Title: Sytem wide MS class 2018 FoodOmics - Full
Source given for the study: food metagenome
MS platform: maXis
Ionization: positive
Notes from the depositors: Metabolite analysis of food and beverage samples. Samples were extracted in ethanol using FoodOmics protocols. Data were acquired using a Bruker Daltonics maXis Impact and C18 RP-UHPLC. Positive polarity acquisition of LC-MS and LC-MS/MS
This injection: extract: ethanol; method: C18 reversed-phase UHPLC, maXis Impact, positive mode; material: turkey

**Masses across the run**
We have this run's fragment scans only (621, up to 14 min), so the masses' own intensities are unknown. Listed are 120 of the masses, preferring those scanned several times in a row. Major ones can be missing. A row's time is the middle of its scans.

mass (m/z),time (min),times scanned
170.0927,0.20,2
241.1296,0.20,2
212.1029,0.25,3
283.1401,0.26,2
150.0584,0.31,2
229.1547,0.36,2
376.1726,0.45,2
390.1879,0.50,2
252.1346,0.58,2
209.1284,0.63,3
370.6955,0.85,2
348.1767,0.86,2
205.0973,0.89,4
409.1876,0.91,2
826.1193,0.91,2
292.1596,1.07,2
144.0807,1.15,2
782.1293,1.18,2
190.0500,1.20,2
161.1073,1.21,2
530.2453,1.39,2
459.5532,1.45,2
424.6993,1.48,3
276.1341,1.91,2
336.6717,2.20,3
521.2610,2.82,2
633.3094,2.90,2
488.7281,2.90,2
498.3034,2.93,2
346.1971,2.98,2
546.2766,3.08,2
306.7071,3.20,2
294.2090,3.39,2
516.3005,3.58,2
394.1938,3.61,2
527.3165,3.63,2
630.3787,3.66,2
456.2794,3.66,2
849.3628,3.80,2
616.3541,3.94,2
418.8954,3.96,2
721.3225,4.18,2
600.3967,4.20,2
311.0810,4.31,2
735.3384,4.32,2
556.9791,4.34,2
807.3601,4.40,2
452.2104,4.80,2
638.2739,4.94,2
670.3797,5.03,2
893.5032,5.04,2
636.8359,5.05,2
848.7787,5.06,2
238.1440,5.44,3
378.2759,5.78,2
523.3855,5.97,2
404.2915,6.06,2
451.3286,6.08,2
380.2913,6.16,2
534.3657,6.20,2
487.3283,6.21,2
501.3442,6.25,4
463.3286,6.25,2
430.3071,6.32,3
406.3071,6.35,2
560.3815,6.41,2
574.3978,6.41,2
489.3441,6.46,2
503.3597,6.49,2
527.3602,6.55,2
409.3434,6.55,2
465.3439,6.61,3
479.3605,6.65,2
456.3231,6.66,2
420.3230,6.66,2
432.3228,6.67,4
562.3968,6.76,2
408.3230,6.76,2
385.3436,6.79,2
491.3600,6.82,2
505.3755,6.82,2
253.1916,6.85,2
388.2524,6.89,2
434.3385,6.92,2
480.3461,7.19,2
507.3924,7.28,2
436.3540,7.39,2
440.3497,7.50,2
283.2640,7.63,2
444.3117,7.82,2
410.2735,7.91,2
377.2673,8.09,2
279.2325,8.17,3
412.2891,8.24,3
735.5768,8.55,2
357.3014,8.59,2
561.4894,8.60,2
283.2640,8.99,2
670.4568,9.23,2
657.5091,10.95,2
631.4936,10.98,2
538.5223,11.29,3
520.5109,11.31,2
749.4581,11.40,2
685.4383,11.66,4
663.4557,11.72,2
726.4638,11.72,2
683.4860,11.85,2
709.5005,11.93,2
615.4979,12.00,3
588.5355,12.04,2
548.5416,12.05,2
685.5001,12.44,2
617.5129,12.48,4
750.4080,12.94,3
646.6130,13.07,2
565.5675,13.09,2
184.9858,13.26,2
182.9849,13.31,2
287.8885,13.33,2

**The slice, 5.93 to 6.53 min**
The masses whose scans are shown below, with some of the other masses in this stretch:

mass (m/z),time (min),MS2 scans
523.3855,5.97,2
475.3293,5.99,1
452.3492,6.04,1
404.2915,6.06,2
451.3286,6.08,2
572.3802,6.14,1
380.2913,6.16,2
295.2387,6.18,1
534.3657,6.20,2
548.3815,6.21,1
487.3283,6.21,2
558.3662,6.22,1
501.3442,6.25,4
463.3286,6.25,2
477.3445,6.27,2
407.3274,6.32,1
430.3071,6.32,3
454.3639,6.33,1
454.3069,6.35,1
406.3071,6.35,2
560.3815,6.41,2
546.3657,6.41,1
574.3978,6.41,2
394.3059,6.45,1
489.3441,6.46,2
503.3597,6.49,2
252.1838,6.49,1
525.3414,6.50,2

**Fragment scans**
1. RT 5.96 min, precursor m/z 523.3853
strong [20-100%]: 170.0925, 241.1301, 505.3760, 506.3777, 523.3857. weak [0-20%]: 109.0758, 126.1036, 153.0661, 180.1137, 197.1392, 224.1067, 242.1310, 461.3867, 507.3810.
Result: C28H51N4O5+; most likely C28H50N4O5 as [M+H]+. No structure assigned.
Structure candidates for C28H50N4O5 [M+H]+, most likely first:
CCCCCCC(O)CCCCCCCCCCC(=O)NCCC(=O)NC(Cc1cncn1C)C(=O)O (in silico) (0.22)
not listed (0.78)
Peak assignments:
523.3857 = C28H51N4O5+ precursor
505.3760 = C28H49N4O4+ (loss of H2O)
461.3867 = C27H49N4O2+ (loss of CH2O3)
241.1301 = C10H17N4O3+
224.1067 = C15H14NO+
197.1392 = C9H17N4O+
170.0925 = C7H12N3O2+
153.0661 = C7H9N2O2+
126.1036 = C6H12N3+
109.0758 = C6H9N2+

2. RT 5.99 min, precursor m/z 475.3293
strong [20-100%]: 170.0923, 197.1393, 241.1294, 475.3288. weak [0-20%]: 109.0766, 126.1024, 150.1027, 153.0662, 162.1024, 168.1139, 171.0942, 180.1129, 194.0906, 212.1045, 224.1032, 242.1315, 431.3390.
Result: Best ion formula, uncertain: C26H43N4O4+.
Structure candidates for C26H42N4O4 [M+H]+, most likely first:
CCCC=CCC=CCCCCCCCC(=O)NCCC(=O)NC(Cc1cncn1C)C(=O)O (in silico) (0.20)
not listed (0.80)
Peak assignments:
475.3288 = C26H43N4O4+ precursor
431.3390 = C25H43N4O2+ (loss of CO2)
241.1294 = C10H17N4O3+
224.1032 = C10H14N3O3+
197.1393 = C9H17N4O+
180.1129 = C9H14N3O+
170.0923 = C7H12N3O2+
168.1139 = C8H14N3O+
153.0662 = C7H9N2O2+
126.1024 = C6H12N3+
109.0766 = C6H9N2+

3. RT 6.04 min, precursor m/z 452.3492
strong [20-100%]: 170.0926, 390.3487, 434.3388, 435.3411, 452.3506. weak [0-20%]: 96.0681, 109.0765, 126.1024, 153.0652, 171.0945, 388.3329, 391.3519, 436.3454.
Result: C25H46N3O4+; most likely C25H45N3O4 as [M+H]+. No structure assigned.
Structure candidates for C25H45N3O4 [M+H]+, most likely first:
CCCCCCC(O)CCCCCCCCCCC(=O)NC(Cc1cncn1C)C(=O)O (in silico) (0.15)
CCCCCCCCCCCCCCCC(O)CC(=O)NC(Cc1cncn1C)C(=O)O (in silico) (0.09)
not listed (0.76)
Peak assignments:
452.3506 = C25H46N3O4+ precursor
434.3388 = C25H44N3O3+ (loss of H2O)
390.3487 = C24H44N3O+ (loss of CH2O3)
388.3329 = C24H42N3O+ (loss of CH2O2 + H2O)
170.0926 = C7H12N3O2+
153.0652 = C7H9N2O2+
126.1024 = C6H12N3+
109.0765 = C6H9N2+

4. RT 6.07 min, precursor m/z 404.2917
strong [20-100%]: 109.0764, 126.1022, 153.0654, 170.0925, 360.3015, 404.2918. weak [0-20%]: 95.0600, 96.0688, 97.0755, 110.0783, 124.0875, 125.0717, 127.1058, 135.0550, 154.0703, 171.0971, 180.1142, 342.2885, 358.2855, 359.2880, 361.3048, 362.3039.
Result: Best ion formula, uncertain: C23H38N3O3+.
Peak assignments:
404.2918 = C23H38N3O3+ precursor
360.3015 = C22H38N3O+ (loss of CO2)
358.2855 = C22H36N3O+ (loss of CH2O2)
180.1142 = C9H14N3O+
170.0925 = C7H12N3O2+
153.0654 = C7H9N2O2+
135.0550 = C7H7N2O+
126.1022 = C6H12N3+
125.0717 = C6H9N2O+
124.0875 = C6H10N3+
109.0764 = C6H9N2+
97.0755 = C5H9N2+
95.0600 = C5H7N2+

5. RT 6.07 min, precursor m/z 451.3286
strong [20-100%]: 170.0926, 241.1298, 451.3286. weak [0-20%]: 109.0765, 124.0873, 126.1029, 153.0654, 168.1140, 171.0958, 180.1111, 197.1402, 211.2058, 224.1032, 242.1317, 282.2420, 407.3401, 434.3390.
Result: C24H43N4O4+; most likely C24H42N4O4 as [M+H]+. No structure assigned. Likely class: Carboxylic acids and derivatives.
Structure candidates for C24H42N4O4 [M+H]+, most likely first:
CCCCCCCCCCCCCC(=O)NCCC(=O)NC(Cc1cncn1C)C(=O)O (in silico) (0.22)
not listed (0.78)
Peak assignments:
451.3286 = C24H43N4O4+ precursor
407.3401 = C23H43N4O2+ (loss of CO2)
241.1298 = C10H17N4O3+
224.1032 = C10H14N3O3+
197.1402 = C9H17N4O+
170.0926 = C7H12N3O2+
153.0654 = C7H9N2O2+
126.1029 = C6H12N3+
124.0873 = C6H10N3+
109.0765 = C6H9N2+

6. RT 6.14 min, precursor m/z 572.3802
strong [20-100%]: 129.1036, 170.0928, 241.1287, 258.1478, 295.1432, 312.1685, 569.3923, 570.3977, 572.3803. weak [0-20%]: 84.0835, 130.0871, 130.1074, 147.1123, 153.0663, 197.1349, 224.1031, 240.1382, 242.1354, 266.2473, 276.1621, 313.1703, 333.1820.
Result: Small ions: 147.1123 C6H15N2O2+, 130.0871 C6H12NO2+. Formula: undetermined. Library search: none.

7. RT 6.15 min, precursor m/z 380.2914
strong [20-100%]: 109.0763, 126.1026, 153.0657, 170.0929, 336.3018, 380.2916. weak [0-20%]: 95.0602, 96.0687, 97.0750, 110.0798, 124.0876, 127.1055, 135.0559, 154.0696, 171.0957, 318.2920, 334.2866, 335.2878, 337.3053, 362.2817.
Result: C21H38N3O3+; most likely C21H37N3O3 as [M+H]+. No structure assigned.
Structure candidates for C21H37N3O3 [M+H]+, most likely first:
CCCCCCCCCCCCCC(=O)NC(Cc1cncn1C)C(=O)O (in silico) (0.22)
not listed (0.78)
Peak assignments:
380.2916 = C21H38N3O3+ precursor
362.2817 = C21H36N3O2+ (loss of H2O)
336.3018 = C20H38N3O+ (loss of CO2)
334.2866 = C20H36N3O+ (loss of CH2O2)
318.2920 = C20H36N3+ (loss of CH2O3)
170.0929 = C7H12N3O2+
153.0657 = C7H9N2O2+
135.0559 = C7H7N2O+
126.1026 = C6H12N3+
124.0876 = C6H10N3+
109.0763 = C6H9N2+
95.0602 = C5H7N2+

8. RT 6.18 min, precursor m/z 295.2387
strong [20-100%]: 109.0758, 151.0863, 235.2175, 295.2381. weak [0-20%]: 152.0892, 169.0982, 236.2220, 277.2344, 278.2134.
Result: Formula C17H30N2O2 ([M+H]+), rings plus double bonds: 4. No structure assigned.
Peak assignments:
295.2381 = C17H31N2O2+ precursor
278.2134 = C17H28NO2+ (loss of NH3)
235.2175 = C15H27N2+ (loss of C2H4O2)
169.0982 = C8H13N2O2+
151.0863 = C8H11N2O+
109.0758 = C6H9N2+

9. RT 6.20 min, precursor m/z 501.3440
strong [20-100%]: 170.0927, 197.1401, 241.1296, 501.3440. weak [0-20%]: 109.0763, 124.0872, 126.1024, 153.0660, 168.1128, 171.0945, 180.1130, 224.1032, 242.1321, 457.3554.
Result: C28H45N4O4+; most likely C28H44N4O4 as [M+H]+. No structure assigned.
Structure candidates for C28H44N4O4 [M+H]+, most likely first:
CCC=CCC=CCC=CCCCCCCCC(=O)NCCC(=O)NC(Cc1cncn1C)C(=O)O (in silico) (0.23)
not listed (0.77)
Peak assignments:
501.3440 = C28H45N4O4+ precursor
457.3554 = C27H45N4O2+ (loss of CO2)
241.1296 = C10H17N4O3+
224.1032 = C10H14N3O3+
197.1401 = C9H17N4O+
180.1130 = C9H14N3O+
170.0927 = C7H12N3O2+
168.1128 = C8H14N3O+
153.0660 = C7H9N2O2+
126.1024 = C6H12N3+
124.0872 = C6H10N3+
109.0763 = C6H9N2+

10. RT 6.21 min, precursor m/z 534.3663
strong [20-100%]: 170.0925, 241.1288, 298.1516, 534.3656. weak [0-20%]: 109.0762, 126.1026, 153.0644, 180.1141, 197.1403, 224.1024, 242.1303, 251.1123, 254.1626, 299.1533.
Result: Small ions: 126.1026 C6H12N3+, 109.0762 C6H9N2+. Tentative formulas, best first: C28H48N5O5+, score 0.26. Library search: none.

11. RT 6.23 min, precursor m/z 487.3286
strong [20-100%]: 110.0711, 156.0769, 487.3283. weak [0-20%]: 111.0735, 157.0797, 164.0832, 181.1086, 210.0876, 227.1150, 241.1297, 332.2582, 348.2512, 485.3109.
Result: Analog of *NC(Cc1ncc[nH]1)C(=O)O with * = one 18:3 acyl chain; mass difference +71.0371, +C3H5NO. Ion C27H43N4O4+, neutral C27H42N4O4. The formula is firmer than the structure.
Peak assignments:
487.3283 = C27H43N4O4+ precursor
227.1150 = C9H15N4O3+
210.0876 = C9H12N3O3+
181.1086 = C8H13N4O+
156.0769 = C6H10N3O2+
110.0711 = C5H8N3+

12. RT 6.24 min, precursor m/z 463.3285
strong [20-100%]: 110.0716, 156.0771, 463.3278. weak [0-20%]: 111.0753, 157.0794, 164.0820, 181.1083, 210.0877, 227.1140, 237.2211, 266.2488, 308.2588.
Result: Level 3: related to *NC(Cc1ncc[nH]1)C(=O)O with * = one 16:1 acyl chain, with +C3H5NO (+71.0371 Da). That gives C25H42N4O4 ([M+H]+). The formula is firmer than the structure.
Peak assignments:
463.3278 = C25H43N4O4+ precursor
227.1140 = C9H15N4O3+
210.0877 = C9H12N3O3+
181.1083 = C8H13N4O+
164.0820 = C8H10N3O+
156.0771 = C6H10N3O2+
110.0716 = C5H8N3+

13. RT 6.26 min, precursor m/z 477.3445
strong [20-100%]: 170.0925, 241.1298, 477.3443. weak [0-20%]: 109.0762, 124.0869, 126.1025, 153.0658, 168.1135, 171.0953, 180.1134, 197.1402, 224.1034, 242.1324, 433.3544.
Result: C26H45N4O4+; most likely C26H44N4O4 as [M+H]+. No structure assigned.
Structure candidates for C26H44N4O4 [M+H]+, most likely first:
CCCCCCC=CCCCCCCCC(=O)NCCC(=O)NC(Cc1cncn1C)C(=O)O (in silico) (0.22)
not listed (0.78)
Peak assignments:
477.3443 = C26H45N4O4+ precursor
433.3544 = C25H45N4O2+ (loss of CO2)
241.1298 = C10H17N4O3+
224.1034 = C10H14N3O3+
197.1402 = C9H17N4O+
180.1134 = C9H14N3O+
170.0925 = C7H12N3O2+
153.0658 = C7H9N2O2+
126.1025 = C6H12N3+
124.0869 = C6H10N3+
109.0762 = C6H9N2+

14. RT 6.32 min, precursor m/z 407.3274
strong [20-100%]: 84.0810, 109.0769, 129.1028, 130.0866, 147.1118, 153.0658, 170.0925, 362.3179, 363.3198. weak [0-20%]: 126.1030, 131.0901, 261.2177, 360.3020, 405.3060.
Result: Probably FA 18:3 amide of lysine, C24H42N2O3, as [M+H]+.
Peak assignments:
261.2177 = C13H29N2O3+
153.0658 = C7H9N2O2+
130.0866 = C6H12NO2+
129.1028 = C6H13N2O+
109.0769 = C6H9N2+
84.0810 = C5H10N+

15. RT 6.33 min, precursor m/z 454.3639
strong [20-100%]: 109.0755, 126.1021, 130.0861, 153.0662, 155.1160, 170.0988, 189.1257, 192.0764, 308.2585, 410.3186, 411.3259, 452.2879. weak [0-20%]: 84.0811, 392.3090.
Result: Small ions: 153.0662 C7H9N2O2+, 126.1021 C6H12N3+, 109.0755 C6H9N2+, 84.0811 C5H10N+. Commonly read as 84.0811 (lysine or pipecolate immonium), though other structures fit. Formula: undetermined. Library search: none.

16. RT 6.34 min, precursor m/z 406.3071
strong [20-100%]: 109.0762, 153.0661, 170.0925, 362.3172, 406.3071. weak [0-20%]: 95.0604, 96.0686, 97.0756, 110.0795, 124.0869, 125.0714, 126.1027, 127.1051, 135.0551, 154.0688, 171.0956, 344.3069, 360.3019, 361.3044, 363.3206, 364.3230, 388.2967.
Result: C23H40N3O3+; most likely C23H39N3O3 as [M+H]+. No structure assigned.
Peak assignments:
406.3071 = C23H40N3O3+ precursor
388.2967 = C23H38N3O2+ (loss of H2O)
362.3172 = C22H40N3O+ (loss of CO2)
360.3019 = C22H38N3O+ (loss of CH2O2)
344.3069 = C22H38N3+ (loss of CH2O3)
170.0925 = C7H12N3O2+
153.0661 = C7H9N2O2+
135.0551 = C7H7N2O+
126.1027 = C6H12N3+
125.0714 = C6H9N2O+
124.0869 = C6H10N3+
109.0762 = C6H9N2+
97.0756 = C5H9N2+

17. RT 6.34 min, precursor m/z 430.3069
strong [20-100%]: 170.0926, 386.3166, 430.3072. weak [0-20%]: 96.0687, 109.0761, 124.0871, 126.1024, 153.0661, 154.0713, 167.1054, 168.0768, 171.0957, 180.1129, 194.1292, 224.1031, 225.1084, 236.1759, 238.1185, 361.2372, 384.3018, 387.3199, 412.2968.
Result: C25H40N3O3+; most likely C25H39N3O3 as [M+H]+. No structure assigned.
Peak assignments:
430.3072 = C25H40N3O3+ precursor
412.2968 = C25H38N3O2+ (loss of H2O)
386.3166 = C24H40N3O+ (loss of CO2)
384.3018 = C24H38N3O+ (loss of CH2O2)
361.2372 = C20H31N3O3+•
238.1185 = C11H16N3O3+
236.1759 = C13H22N3O+
224.1031 = C10H14N3O3+
194.1292 = C10H16N3O+
180.1129 = C9H14N3O+
170.0926 = C7H12N3O2+
168.0768 = C7H10N3O2+
153.0661 = C7H9N2O2+
126.1024 = C6H12N3+
124.0871 = C6H10N3+
109.0761 = C6H9N2+

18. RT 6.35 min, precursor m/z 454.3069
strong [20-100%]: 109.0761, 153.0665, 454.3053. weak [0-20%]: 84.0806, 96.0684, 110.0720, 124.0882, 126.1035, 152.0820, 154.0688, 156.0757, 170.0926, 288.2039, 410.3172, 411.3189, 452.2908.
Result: Mass differences fit CO2 to 410.3172. Small ions: 109.0761 C6H9N2+, 84.0806 C5H10N+. Commonly read as 84.0806 (lysine or pipecolate immonium), though other structures fit. Tentative formulas, best first: C27H40N3O3+, score 0.31. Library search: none.

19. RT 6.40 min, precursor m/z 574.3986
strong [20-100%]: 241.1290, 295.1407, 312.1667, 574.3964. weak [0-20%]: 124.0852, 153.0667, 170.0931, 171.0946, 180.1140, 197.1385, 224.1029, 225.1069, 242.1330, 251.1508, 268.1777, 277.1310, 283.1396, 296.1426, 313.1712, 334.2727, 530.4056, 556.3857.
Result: C31H52N5O5+; most likely C31H51N5O5 as [M+H]+. No structure assigned.
Structure candidates for C31H51N5O5 [M+H]+, most likely first:
CCCCCC=CCC=CCCCCCCCC(=O)NCCC(=O)NCCC(=O)NC(Cc1cncn1C)C(=O)O (in silico) (0.21)
not listed (0.79)
Peak assignments:
574.3964 = C31H52N5O5+ precursor
556.3857 = C31H50N5O4+ (loss of H2O)
530.4056 = C30H52N5O3+ (loss of CO2)
312.1667 = C13H22N5O4+
295.1407 = C13H19N4O4+
283.1396 = C12H19N4O4+
268.1777 = C12H22N5O2+
251.1508 = C12H19N4O2+
241.1290 = C10H17N4O3+
224.1029 = C10H14N3O3+
180.1140 = C9H14N3O+
170.0931 = C7H12N3O2+
153.0667 = C7H9N2O2+

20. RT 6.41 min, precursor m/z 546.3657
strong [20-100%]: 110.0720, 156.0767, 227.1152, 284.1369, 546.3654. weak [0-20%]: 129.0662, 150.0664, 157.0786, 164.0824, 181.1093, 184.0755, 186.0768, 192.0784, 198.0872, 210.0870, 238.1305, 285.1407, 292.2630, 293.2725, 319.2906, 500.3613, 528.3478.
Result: Small ions: 156.0767 C6H10N3O2+, 129.0662 C5H9N2O2+. Tentative formulas, best first: C29H48N5O5+, score 0.25. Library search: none.

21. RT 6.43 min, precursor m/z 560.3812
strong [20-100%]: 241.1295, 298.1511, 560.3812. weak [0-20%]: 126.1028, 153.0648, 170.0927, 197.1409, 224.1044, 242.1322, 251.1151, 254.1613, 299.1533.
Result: Best ion formula, uncertain: C30H50N5O5+. This scan alone may not settle the call.
Peak assignments:
560.3812 = C30H50N5O5+ precursor
298.1511 = C12H20N5O4+
254.1613 = C11H20N5O2+
251.1151 = C11H15N4O3+
241.1295 = C10H17N4O3+
197.1409 = C9H17N4O+
170.0927 = C7H12N3O2+
126.1028 = C6H12N3+

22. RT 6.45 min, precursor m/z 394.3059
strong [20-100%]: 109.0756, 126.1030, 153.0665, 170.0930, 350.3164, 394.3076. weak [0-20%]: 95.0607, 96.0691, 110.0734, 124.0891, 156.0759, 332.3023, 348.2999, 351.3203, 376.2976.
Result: C22H40N3O3+; most likely C22H39N3O3 as [M+H]+. No structure assigned.
Structure candidates for C22H39N3O3 [M+H]+, most likely first:
CCCCCCCCCCCCCCC(=O)NC(Cc1cncn1C)C(=O)O (in silico) (0.24)
not listed (0.76)
Peak assignments:
394.3076 = C22H40N3O3+ precursor
376.2976 = C22H38N3O2+ (loss of H2O)
350.3164 = C21H40N3O+ (loss of CO2)
348.2999 = C21H38N3O+ (loss of CH2O2)
170.0930 = C7H12N3O2+
153.0665 = C7H9N2O2+
126.1030 = C6H12N3+
109.0756 = C6H9N2+
95.0607 = C5H7N2+

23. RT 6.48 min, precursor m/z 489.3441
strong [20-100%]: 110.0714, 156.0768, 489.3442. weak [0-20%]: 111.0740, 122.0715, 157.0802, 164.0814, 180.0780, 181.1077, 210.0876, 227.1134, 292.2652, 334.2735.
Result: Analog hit: *NC(Cc1ncc[nH]1)C(=O)O with * = one 18:2 acyl chain | [M+H]+ | delta +71.0371 | +C3H5NO. Ion C27H45N4O4+, neutral C27H44N4O4. Treat the relationship as a lead only.
Peak assignments:
489.3442 = C27H45N4O4+ precursor
227.1134 = C9H15N4O3+
181.1077 = C8H13N4O+
164.0814 = C8H10N3O+
156.0768 = C6H10N3O2+
110.0714 = C5H8N3+

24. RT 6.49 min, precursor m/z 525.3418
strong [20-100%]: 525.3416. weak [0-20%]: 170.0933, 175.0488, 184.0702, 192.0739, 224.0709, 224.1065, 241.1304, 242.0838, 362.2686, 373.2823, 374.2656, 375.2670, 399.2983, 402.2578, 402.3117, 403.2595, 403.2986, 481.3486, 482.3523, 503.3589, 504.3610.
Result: C28H46N4NaO4+; most likely C28H46N4O4 as [M+Na]+. No structure assigned. This ion alone may not settle the call.
Peak assignments:
525.3416 = C28H46N4NaO4+ precursor
242.0838 = C17H10N2+•
224.1065 = C15H14NO+
224.0709 = C14H10NO2+
192.0739 = C7H11N3NaO2+
184.0702 = C5H11N3NaO3+
175.0488 = C7H8N2NaO2+

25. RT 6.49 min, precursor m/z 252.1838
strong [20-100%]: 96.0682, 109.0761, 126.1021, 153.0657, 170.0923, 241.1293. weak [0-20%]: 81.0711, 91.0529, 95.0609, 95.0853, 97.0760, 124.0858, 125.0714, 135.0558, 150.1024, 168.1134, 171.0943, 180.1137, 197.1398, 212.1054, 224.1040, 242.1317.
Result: Small ions: 125.0714 C6H9N2O+, 109.0761 C6H9N2+, 97.0760 C5H9N2+, 95.0609 C5H7N2+. Formula: undetermined. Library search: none.

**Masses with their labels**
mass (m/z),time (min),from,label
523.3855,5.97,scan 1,probably C28H50N4O5 [M+H]+
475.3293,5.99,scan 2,tentatively C26H43N4O4+
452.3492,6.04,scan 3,probably C25H45N3O4 [M+H]+
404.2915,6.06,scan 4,tentatively C23H38N3O3+
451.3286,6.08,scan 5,probably C24H42N4O4 [M+H]+
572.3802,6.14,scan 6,unassigned
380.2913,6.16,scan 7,probably C21H37N3O3 [M+H]+
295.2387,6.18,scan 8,probably C17H30N2O2 [M+H]+
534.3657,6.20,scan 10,unassigned
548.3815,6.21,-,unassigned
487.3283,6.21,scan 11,C27H43N4O4+
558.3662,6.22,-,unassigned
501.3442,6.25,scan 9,probably C28H44N4O4 [M+H]+
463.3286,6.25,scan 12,probably C25H42N4O4 [M+H]+
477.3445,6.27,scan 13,probably C26H44N4O4 [M+H]+
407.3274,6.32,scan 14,"likely FA 18:3 amide of lysine, C24H42N2O3 [M+H]+"
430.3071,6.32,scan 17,probably C25H39N3O3 [M+H]+
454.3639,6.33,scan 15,unassigned
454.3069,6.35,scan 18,unassigned
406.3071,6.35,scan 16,probably C23H39N3O3 [M+H]+
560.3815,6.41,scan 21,tentatively C30H50N5O5+
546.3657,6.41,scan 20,unassigned
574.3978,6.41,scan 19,probably C31H51N5O5 [M+H]+
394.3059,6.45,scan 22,probably C22H39N3O3 [M+H]+
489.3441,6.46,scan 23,probably C27H44N4O4 [M+H]+
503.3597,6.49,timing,probably [M+H]+ of the molecule that gives 525.3414 (C28H46N4O4)
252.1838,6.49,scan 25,unassigned
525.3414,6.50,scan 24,probably C28H46N4O4 [M+Na]+

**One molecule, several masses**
- At 6.50 min, 2 masses probably come from one molecule, C28H46N4O4: 525.3414 [M+Na]+ and 503.3597 [M+H]+.